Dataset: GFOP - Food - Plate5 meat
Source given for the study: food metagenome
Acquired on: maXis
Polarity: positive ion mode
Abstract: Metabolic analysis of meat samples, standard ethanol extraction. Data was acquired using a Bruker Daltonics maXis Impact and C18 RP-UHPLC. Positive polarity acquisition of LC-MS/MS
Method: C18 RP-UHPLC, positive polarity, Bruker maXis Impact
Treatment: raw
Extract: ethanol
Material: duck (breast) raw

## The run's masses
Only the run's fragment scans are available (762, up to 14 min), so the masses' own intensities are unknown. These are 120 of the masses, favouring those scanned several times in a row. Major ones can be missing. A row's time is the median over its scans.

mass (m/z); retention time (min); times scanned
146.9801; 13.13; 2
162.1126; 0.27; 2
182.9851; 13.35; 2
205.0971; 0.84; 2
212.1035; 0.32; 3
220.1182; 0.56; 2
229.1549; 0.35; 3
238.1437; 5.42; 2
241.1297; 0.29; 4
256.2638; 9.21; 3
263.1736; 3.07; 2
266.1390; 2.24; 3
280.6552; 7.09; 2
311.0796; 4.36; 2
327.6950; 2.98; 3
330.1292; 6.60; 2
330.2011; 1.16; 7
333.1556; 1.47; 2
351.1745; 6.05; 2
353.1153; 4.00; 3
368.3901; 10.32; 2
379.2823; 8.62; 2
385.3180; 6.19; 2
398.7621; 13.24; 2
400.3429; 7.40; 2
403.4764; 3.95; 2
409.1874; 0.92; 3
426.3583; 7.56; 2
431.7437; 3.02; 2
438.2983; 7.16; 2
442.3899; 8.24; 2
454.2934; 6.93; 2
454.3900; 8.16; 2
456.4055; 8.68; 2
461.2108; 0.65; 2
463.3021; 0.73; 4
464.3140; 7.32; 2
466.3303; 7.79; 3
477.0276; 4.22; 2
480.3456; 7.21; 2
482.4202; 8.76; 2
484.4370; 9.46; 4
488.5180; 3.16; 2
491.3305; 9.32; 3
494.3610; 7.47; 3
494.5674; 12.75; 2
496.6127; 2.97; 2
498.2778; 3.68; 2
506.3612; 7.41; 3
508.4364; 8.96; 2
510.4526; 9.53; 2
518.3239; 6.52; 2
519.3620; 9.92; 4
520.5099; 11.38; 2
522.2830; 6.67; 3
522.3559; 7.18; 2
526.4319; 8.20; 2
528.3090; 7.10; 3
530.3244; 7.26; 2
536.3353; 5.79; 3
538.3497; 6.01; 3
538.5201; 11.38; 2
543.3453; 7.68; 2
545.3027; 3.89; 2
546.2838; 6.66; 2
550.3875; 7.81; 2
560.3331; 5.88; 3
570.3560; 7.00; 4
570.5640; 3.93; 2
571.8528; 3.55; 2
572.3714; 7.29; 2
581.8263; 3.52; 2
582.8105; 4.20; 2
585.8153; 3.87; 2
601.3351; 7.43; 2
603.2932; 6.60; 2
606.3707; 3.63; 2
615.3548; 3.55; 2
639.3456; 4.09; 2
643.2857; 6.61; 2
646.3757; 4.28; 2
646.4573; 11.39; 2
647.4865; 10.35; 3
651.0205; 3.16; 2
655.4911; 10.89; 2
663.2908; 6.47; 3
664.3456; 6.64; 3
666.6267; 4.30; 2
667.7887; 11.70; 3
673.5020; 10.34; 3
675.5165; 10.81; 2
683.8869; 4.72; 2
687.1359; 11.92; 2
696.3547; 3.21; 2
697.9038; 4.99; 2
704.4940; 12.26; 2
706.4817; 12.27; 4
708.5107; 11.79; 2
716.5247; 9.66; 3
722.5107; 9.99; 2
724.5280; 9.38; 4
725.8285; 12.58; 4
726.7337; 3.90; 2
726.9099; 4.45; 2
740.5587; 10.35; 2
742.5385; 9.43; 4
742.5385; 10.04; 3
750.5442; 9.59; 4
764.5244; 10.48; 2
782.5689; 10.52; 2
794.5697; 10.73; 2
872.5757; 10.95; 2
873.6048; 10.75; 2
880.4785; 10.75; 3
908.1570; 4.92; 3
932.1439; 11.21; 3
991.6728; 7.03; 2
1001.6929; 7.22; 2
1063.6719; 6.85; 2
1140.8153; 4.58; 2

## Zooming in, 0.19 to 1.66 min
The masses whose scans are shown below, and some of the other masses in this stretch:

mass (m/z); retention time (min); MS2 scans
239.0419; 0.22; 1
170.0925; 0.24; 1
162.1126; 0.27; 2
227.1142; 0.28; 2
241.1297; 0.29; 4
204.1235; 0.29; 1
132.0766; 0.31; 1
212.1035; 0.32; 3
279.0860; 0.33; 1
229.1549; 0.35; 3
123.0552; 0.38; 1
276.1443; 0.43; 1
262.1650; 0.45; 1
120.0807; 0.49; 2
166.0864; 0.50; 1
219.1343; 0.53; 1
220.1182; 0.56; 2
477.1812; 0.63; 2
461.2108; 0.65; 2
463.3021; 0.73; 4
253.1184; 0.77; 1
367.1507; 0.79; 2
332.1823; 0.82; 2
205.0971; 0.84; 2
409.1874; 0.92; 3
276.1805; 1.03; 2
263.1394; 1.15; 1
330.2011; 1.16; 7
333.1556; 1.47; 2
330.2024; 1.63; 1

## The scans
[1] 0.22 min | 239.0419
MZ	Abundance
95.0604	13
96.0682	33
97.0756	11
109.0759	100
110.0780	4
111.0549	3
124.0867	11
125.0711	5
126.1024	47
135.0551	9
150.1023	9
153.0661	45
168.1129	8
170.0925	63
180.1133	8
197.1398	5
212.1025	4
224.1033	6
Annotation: By mass alone: 125.0711 C6H9N2O+, 97.0756 C5H9N2+, 95.0604 C5H7N2+.

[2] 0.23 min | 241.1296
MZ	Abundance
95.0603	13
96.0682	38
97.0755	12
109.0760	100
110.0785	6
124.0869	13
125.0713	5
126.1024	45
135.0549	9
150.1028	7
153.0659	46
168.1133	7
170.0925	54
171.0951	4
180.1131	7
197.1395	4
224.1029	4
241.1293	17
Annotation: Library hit: Anserine; C10H16N4O3; [M+H]+; Cn1cncc1CC(N=C(O)CCN)C(=O)O. (Organic acids and derivatives > Peptidomimetics).
Peak assignments: m/z 241.1293 C10H17N4O3+ precursor | m/z 224.1029 C10H14N3O3+ (NH3 lost) | m/z 197.1395 C9H17N4O+ (CO2 lost) | m/z 180.1131 C9H14N3O+ (CH3NO2 lost) | m/z 170.0925 C7H12N3O2+ (C3H5NO lost) | m/z 168.1133 C8H14N3O+ (C2H3NO2 lost) | m/z 153.0659 C7H9N2O2+ from *C(Cc1cncn1C)C(=O)O | m/z 150.1028 C8H12N3+ (C2H5NO3 lost) | m/z 135.0549 C7H7N2O+ | m/z 126.1024 C6H12N3+ | m/z 125.0713 C6H9N2O+ | m/z 124.0869 C6H10N3+ | m/z 109.0760 C6H9N2+ | m/z 97.0755 C5H9N2+ from *Cc1cncn1C | m/z 95.0603 C5H7N2+ from *Cc1cncn1C

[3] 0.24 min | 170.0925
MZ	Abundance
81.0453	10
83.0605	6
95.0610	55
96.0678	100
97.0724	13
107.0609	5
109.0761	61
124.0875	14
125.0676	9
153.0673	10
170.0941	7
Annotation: Neutral formula C7H11N3O2 ([M+H]+); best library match 3-methylhistidine, SMILES Cn1cncc1CC(N)C(=O)O. Alternative with the same formula: 1-Methyl-L-histidine (Cn1cnc(CC(N)C(=O)O)c1). Belongs to Organic acids and derivatives > Carboxylic acids and derivatives.
Peak assignments: m/z 170.0941 C7H12N3O2+ precursor | m/z 109.0761 C6H9N2+ (CH3NO2 lost) | m/z 95.0610 C5H7N2+ (C2H5NO2 lost) | m/z 83.0605 C4H7N2+ (C3H5NO2 lost)

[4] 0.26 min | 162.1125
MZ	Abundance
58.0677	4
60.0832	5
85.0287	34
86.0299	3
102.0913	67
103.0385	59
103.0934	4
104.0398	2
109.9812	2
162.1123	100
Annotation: The ion is C7H16NO3+. (p = 1.00).
Peak assignments: m/z 162.1123 C7H16NO3+ precursor | m/z 103.0385 C4H7O3+ (C3H9N lost) | m/z 102.0913 C5H12NO+ (C2H4O2 lost) | m/z 85.0287 C4H5O2+

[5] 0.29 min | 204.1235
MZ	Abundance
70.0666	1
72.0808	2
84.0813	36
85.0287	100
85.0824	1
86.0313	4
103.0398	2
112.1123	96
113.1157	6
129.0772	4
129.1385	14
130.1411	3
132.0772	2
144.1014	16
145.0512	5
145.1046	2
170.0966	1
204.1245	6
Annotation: The ion is C9H18NO4+. (p = 1.00).
Peak assignments: m/z 204.1245 C9H18NO4+ precursor | m/z 144.1014 C7H14NO2+ (C2H4O2 lost) | m/z 112.1123 C7H14N+ (C2H4O4 lost) | m/z 85.0287 C4H5O2+ | m/z 84.0813 C5H10N+

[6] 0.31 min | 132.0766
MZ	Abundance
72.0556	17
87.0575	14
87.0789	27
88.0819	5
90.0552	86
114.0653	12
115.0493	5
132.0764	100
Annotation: C4H9N3O2, seen as [M+H]+. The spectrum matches Creatine, CN(CC(=O)O)C(=N)N (MSI level 2). Compound class: Organic acids and derivatives / Carboxylic acids and derivatives.
Peak assignments: m/z 132.0764 C4H10N3O2+ precursor | m/z 114.0653 C4H8N3O+ (H2O lost) | m/z 90.0552 C3H8NO2+ (CH2N2 lost)

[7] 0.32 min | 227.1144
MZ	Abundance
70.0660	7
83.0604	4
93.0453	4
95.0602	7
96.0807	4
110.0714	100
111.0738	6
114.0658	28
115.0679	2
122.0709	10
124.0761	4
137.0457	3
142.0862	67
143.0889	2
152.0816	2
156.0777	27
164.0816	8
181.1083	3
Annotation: Formula C9H14N4O3, ion [M+H]+. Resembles Carnosine (NCCC(O)=NC(Cc1cnc[nH]1)C(=O)O) but not peak for peak; possibly an isomer. (Organic acids and derivatives > Peptidomimetics).
Peak assignments: m/z 181.1083 C8H13N4O+ (CH2O2 lost) | m/z 164.0816 C8H10N3O+ (CH5NO2 lost) | m/z 152.0816 C7H10N3O+ (C2H5NO2 lost) | m/z 122.0709 C6H8N3+ | m/z 110.0714 C5H8N3+ | m/z 95.0602 C5H7N2+ | m/z 93.0453 C5H5N2+ | m/z 83.0604 C4H7N2+

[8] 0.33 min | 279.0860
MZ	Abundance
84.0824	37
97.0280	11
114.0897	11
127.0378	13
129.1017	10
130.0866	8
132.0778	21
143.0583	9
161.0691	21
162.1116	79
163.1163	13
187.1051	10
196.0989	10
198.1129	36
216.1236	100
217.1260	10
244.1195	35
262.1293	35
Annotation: Comes out with scan 2, and the two masses fit one molecule, C10H16N4O3, as [M+H]+ there and [M+K]+ here. The ion is then C10H16KN4O3+.

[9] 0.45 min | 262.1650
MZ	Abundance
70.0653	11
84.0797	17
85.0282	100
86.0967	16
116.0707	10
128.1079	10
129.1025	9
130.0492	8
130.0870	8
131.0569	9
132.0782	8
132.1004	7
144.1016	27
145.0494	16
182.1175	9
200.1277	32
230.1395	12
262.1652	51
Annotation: CAR 5:0;O, C12H23NO5, [M+H]+; acylcarnitine by its class-specific fragments. Only the carbons, unsaturation and extra oxygens of the chain are known.
Peak assignments: m/z 262.1652 C12H24NO5+ precursor | m/z 230.1395 C11H20NO4+ (CH4O lost) | m/z 200.1277 C10H18NO3+ (C2H6O2 lost) | m/z 182.1175 C10H16NO2+ | m/z 145.0494 C6H9O4+ | m/z 144.1016 C7H14NO2+ | m/z 130.0870 C6H12NO2+ | m/z 130.0492 C5H8NO3+ | m/z 128.1079 C7H14NO+ | m/z 116.0707 C5H10NO2+ | m/z 86.0967 C5H12N+ | m/z 85.0282 C4H5O2+ | m/z 70.0653 C4H8N+

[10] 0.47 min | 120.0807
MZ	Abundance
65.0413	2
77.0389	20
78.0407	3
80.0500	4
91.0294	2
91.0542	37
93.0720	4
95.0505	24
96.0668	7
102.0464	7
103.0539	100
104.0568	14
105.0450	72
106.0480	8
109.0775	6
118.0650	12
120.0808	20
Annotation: The ion is C8H10N+. Possibly formed in the source. (p = 1.00).
Peak assignments: m/z 120.0808 C8H10N+ precursor | m/z 103.0539 C8H7+ (NH3 lost) | m/z 91.0542 C7H7+ (CH3N lost) | m/z 77.0389 C6H5+ (C2H5N lost)

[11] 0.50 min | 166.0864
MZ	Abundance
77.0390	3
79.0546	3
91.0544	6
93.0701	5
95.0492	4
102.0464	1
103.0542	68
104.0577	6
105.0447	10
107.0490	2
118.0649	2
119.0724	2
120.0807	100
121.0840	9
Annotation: C9H11NO2, seen as [M+H]+. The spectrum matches Phenylalanine, NC(Cc1ccccc1)C(=O)O (MSI level 2). No standard was run, so an isomer is possible. Compound class: Organic acids and derivatives > Carboxylic acids and derivatives.
Peak assignments: m/z 120.0807 C8H10N+ phenylalanine immonium | m/z 118.0649 C8H8N+ (CH4O2 lost) | m/z 103.0542 C8H7+ (CH5NO2 lost) | m/z 95.0492 C6H7O+ (C3H5NO lost) | m/z 93.0701 C7H9+ from *Cc1ccccc1 | m/z 91.0544 C7H7+ benzyl/tropylium | m/z 79.0546 C6H7+ from *c1ccccc1

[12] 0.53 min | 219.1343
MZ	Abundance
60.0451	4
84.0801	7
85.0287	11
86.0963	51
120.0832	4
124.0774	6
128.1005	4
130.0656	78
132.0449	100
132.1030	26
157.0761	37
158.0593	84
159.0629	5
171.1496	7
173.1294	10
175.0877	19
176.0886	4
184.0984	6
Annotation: The ion is C9H19N2O4+. Much of the strong signal is not assigned to this ion.

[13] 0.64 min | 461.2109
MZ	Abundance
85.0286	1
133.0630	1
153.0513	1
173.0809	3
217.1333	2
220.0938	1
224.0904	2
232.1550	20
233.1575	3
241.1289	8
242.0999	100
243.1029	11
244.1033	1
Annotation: The ion is C18H34N2NaO10+. (p = 0.97).
Peak assignments: m/z 242.0999 C9H17NNaO5+ | m/z 241.1289 C9H21O7+ | m/z 232.1550 C11H22NO4+

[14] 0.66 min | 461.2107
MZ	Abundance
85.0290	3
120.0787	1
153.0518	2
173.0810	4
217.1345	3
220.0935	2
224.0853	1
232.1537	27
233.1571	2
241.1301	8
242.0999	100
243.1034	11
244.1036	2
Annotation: The ion is C18H34N2NaO10+. (p = 0.97).
Peak assignments: m/z 242.0999 C9H17NNaO5+ | m/z 232.1537 C11H22NO4+ | m/z 173.0810 C8H13O4+

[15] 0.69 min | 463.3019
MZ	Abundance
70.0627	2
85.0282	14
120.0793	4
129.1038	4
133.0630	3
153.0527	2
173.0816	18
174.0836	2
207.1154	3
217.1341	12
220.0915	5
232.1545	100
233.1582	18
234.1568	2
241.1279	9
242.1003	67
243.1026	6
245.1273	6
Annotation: The ion is C22H43N2O8+. (p = 0.97).
Peak assignments: m/z 241.1279 C9H21O7+ | m/z 232.1545 C11H22NO4+ | m/z 217.1341 C13H17N2O+ | m/z 173.0816 C8H13O4+ | m/z 85.0282 C4H5O2+

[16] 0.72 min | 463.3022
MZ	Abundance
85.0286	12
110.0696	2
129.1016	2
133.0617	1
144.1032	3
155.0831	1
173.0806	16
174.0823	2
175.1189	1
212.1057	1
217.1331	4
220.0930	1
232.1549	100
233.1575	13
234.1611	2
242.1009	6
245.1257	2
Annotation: The ion is C22H43N2O8+. (p = 0.97).
Peak assignments: m/z 232.1549 C11H22NO4+ | m/z 217.1331 C13H17N2O+ | m/z 173.0806 C8H13O4+ | m/z 85.0286 C4H5O2+

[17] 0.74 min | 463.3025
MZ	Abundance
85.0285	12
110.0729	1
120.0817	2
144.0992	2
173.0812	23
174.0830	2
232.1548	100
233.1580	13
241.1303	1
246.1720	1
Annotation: The ion is C22H43N2O8+. (p = 0.97).
Peak assignments: m/z 232.1548 C11H22NO4+ | m/z 173.0812 C8H13O4+ | m/z 85.0285 C4H5O2+

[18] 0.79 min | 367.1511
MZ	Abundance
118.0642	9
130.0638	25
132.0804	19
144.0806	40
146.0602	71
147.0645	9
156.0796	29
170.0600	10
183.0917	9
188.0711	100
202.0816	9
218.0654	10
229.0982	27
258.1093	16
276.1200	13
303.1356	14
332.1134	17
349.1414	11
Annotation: Level 3: C17H22N2O7 | [M+H]+ | 1-beta-D-Glucopyranosyl-L-tryptophan or isomer | NC(Cc1cn(C2OC(CO)C(O)C(O)C2O)c2ccccc12)C(=O)O. Belongs to Nucleosides, nucleotides, and analogues / Nucleoside and nucleotide analogues.
Peak assignments: m/z 332.1134 C17H18NO6+ (H2O + NH3 lost) | m/z 258.1093 C12H18O6+• | m/z 218.0654 C8H12NO6+ | m/z 188.0711 C11H10NO2+ | m/z 183.0917 C12H11N2+ | m/z 170.0600 C11H8NO+ | m/z 146.0602 C9H8NO+ | m/z 144.0806 C10H10N+ | m/z 132.0804 C9H10N+ | m/z 118.0642 C8H8N+

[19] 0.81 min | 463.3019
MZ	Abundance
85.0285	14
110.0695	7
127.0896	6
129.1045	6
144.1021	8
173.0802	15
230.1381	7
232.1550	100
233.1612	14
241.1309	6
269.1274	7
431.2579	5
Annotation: The ion is C22H43N2O8+. (p = 0.97).
Peak assignments: m/z 232.1550 C11H22NO4+ | m/z 230.1381 C11H20NO4+ | m/z 173.0802 C8H13O4+ | m/z 144.1021 C7H14NO2+ | m/z 85.0285 C4H5O2+

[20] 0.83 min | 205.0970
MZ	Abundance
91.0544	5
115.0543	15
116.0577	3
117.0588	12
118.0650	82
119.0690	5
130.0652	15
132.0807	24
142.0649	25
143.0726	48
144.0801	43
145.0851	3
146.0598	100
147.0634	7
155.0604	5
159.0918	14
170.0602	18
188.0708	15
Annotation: Level 2: Tryptophan | C11H12N2O2 | [M+H]+ | NC(Cc1c[nH]c2ccccc12)C(=O)O. (Organoheterocyclic compounds > Indoles and derivatives).
Peak assignments: m/z 188.0708 C11H10NO2+ (NH3 lost) | m/z 170.0602 C11H8NO+ (H2O + NH3 lost) | m/z 159.0918 C10H11N2+ tryptophan immonium | m/z 146.0598 C9H8NO+ (C2H5NO lost) | m/z 144.0801 C10H10N+ (CH3NO2 lost) | m/z 143.0726 C10H9N+• | m/z 142.0649 C10H8N+ (CH5NO2 lost) | m/z 132.0807 C9H10N+ from *Cc1c[nH]c2ccccc12 | m/z 130.0652 C9H8N+ indolylmethyl (quinolinium) | m/z 118.0650 C8H8N+ from *c1c[nH]c2ccccc12 | m/z 115.0543 C9H7+ (C2H6N2O2 lost) | m/z 91.0544 C7H7+

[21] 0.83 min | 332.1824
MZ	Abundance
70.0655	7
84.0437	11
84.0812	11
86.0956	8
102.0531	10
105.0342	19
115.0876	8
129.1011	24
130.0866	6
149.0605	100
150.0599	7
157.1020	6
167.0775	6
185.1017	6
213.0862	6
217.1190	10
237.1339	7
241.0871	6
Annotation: Ion formula probably C14H26N3O6+. This spectrum alone may not be enough to confirm it. (p = 0.54).
Peak assignments: m/z 237.1339 C10H21O6+ (C4H5N3 lost) | m/z 217.1190 C9H17N2O4+ | m/z 213.0862 C9H13N2O4+ | m/z 157.1020 C12H13+ | m/z 149.0605 C9H9O2+ | m/z 130.0866 C6H12NO2+ | m/z 105.0342 C7H5O+ | m/z 86.0956 C5H12N+ | m/z 84.0812 C5H10N+ | m/z 84.0437 C4H6NO+ | m/z 70.0655 C4H8N+
Ranked candidates for C14H25N3O6 [M+H]+: Ile-Ala-Glu, CCC(C)C(N)C(=O)NC(C)C(=O)NC(CCC(=O)O)C(=O)O (12%) | Ala-Ile-Glu, CCC(C)C(NC(=O)C(C)N)C(=O)NC(CCC(=O)O)C(=O)O (6%) | not listed (82%)

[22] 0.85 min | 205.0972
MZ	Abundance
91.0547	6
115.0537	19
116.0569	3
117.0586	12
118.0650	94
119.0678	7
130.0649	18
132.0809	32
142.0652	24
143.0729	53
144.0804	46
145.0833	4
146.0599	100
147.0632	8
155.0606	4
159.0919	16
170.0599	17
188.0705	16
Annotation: C11H12N2O2, seen as [M+H]+. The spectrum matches Tryptophan, NC(Cc1c[nH]c2ccccc12)C(=O)O (MSI level 2). Class: Organoheterocyclic compounds > Indoles and derivatives.
Peak assignments: m/z 188.0705 C11H10NO2+ (NH3 lost) | m/z 170.0599 C11H8NO+ (H2O + NH3 lost) | m/z 159.0919 C10H11N2+ tryptophan immonium | m/z 146.0599 C9H8NO+ (C2H5NO lost) | m/z 144.0804 C10H10N+ (CH3NO2 lost) | m/z 143.0729 C10H9N+• | m/z 142.0652 C10H8N+ (CH5NO2 lost) | m/z 132.0809 C9H10N+ from *Cc1c[nH]c2ccccc12 | m/z 130.0649 C9H8N+ indolylmethyl (quinolinium) | m/z 118.0650 C8H8N+ from *c1c[nH]c2ccccc12 | m/z 115.0537 C9H7+ (C2H6N2O2 lost) | m/z 91.0547 C7H7+

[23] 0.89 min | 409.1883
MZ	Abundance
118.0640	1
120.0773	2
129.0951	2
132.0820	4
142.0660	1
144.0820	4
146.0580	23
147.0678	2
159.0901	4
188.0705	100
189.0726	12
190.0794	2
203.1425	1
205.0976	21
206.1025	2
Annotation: Appears at about the same time as scan 20, and together they fit one molecule, C11H12N2O2, as [M+H]+ there and [2M+H]+ here. That would make the ion C22H25N4O4+.
Peak assignments: m/z 205.0976 C11H13N2O2+ | m/z 188.0705 C11H10NO2+

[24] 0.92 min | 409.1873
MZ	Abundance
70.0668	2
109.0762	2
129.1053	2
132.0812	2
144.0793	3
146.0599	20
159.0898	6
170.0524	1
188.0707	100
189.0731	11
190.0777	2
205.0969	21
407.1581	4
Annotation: Appears at about the same time as scan 20, and the two masses fit one molecule, C11H12N2O2, as [M+H]+ there and [2M+H]+ here. The ion is then C22H25N4O4+.
Peak assignments: m/z 205.0969 C11H13N2O2+ | m/z 188.0707 C11H10NO2+ | m/z 146.0599 C9H8NO+

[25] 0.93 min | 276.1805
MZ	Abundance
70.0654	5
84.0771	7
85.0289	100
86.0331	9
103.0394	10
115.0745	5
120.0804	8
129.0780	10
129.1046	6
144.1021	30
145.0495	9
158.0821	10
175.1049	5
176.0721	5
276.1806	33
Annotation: acylcarnitine; CAR 6:0;O; C13H25NO5; [M+H]+.
Peak assignments: m/z 276.1806 C13H26NO5+ precursor | m/z 158.0821 C7H12NO3+ | m/z 145.0495 C6H9O4+ | m/z 144.1021 C7H14NO2+ | m/z 120.0804 C8H10N+ | m/z 115.0745 C6H11O2+ | m/z 103.0394 C4H7O3+ | m/z 85.0289 C4H5O2+ | m/z 70.0654 C4H8N+

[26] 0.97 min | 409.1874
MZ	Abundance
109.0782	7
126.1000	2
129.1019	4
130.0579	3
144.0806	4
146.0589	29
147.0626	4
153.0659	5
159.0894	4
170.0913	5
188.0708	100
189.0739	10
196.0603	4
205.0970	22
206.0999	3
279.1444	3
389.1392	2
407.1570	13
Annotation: Elutes with scan 20, and the two masses fit one molecule, C11H12N2O2, as [M+H]+ there and [2M+H]+ here. That would make the ion C22H25N4O4+.
Peak assignments: m/z 205.0970 C11H13N2O2+ | m/z 196.0603 C9H10NO4+ | m/z 188.0708 C11H10NO2+ | m/z 153.0659 C7H9N2O2+ | m/z 146.0589 C7H6N4+• | m/z 129.1019 C6H13N2O+

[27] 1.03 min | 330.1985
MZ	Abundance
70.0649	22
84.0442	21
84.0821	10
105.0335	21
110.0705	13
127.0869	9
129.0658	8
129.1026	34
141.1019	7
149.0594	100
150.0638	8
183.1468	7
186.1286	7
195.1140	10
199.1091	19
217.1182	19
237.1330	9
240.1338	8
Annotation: By mass alone: 129.1026 C6H13N2O+, 129.0658 C5H9N2O2+, 127.0869 C6H11N2O+, 84.0442 C4H6NO+, 70.0649 C4H8N+. Possible markers: 84.0442 (glutamate or glutamine fragment), 70.0649 (proline immonium).

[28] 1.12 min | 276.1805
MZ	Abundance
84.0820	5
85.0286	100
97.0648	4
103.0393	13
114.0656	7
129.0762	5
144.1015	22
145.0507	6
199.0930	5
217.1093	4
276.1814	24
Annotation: Level 3: CAR 6:0;O | C13H25NO5 | [M+H]+.
Peak assignments: m/z 276.1814 C13H26NO5+ precursor | m/z 144.1015 C7H14NO2+ | m/z 103.0393 C4H7O3+ | m/z 97.0648 C6H9O+ | m/z 85.0286 C4H5O2+

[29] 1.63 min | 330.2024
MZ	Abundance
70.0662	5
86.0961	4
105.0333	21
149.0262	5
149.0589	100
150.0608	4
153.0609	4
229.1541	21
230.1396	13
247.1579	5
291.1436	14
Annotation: Ion formula probably C15H28N3O5+. This spectrum alone may not be enough to confirm it. (p = 0.59).
Peak assignments: m/z 230.1396 C11H20NO4+ | m/z 229.1541 C11H21N2O3+ | m/z 149.0589 C9H9O2+ | m/z 105.0333 C7H5O+ | m/z 86.0961 C5H12N+

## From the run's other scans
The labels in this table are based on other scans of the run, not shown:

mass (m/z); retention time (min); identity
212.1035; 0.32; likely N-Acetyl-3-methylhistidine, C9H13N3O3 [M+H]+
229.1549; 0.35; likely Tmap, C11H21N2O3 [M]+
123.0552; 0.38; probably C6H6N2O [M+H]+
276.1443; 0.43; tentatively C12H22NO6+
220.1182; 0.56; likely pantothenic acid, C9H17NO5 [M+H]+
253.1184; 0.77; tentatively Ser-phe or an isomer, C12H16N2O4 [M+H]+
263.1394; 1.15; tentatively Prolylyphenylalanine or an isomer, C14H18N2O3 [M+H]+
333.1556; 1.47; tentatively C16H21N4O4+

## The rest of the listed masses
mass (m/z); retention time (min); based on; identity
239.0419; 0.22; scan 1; unlabelled
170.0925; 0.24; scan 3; putatively 3-methylhistidine or an isomer, C7H11N3O2 [M+H]+
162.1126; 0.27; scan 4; C7H16NO3+
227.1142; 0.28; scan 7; tentatively Carnosine or an isomer, C9H14N4O3 [M+H]+
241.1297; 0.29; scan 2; putatively Anserine, C10H16N4O3 [M+H]+
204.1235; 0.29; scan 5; C9H18NO4+
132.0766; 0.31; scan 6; putatively Creatine, C4H9N3O2 [M+H]+
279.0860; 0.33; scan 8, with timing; probably [M+K]+ of the molecule that gives 241.1297 (putatively Anserine)
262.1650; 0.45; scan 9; CAR 5:0;O, C12H23NO5 [M+H]+
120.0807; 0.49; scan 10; C8H10N+
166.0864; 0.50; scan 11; putatively Phenylalanine, C9H11NO2 [M+H]+
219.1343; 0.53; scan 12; probably C9H19N2O4+ (the spectrum may be mixed)
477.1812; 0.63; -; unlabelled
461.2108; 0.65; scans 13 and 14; C18H34N2NaO10+
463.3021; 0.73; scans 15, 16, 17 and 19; C22H43N2O8+
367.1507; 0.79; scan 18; tentatively 1-beta-D-Glucopyranosyl-L-tryptophan or an isomer, C17H22N2O7 [M+H]+
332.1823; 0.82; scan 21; tentatively C14H26N3O6+
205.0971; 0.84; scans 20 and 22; putatively Tryptophan, C11H12N2O2 [M+H]+
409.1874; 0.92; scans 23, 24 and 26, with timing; probably [2M+H]+ of the molecule that gives 205.0971 (putatively Tryptophan)
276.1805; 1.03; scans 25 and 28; CAR 6:0;O, C13H25NO5 [M+H]+
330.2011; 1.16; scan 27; unlabelled
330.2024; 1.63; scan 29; tentatively C15H28N3O5+

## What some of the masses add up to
- At 0.29 min, 2 masses probably come from one molecule, putatively Anserine (C10H16N4O3): 241.1297 [M+H]+ and 279.0860 [M+K]+.
- At 0.84 min, 2 masses probably come from one molecule, putatively Tryptophan (C11H12N2O2): 205.0971 [M+H]+ and 409.1874 [2M+H]+.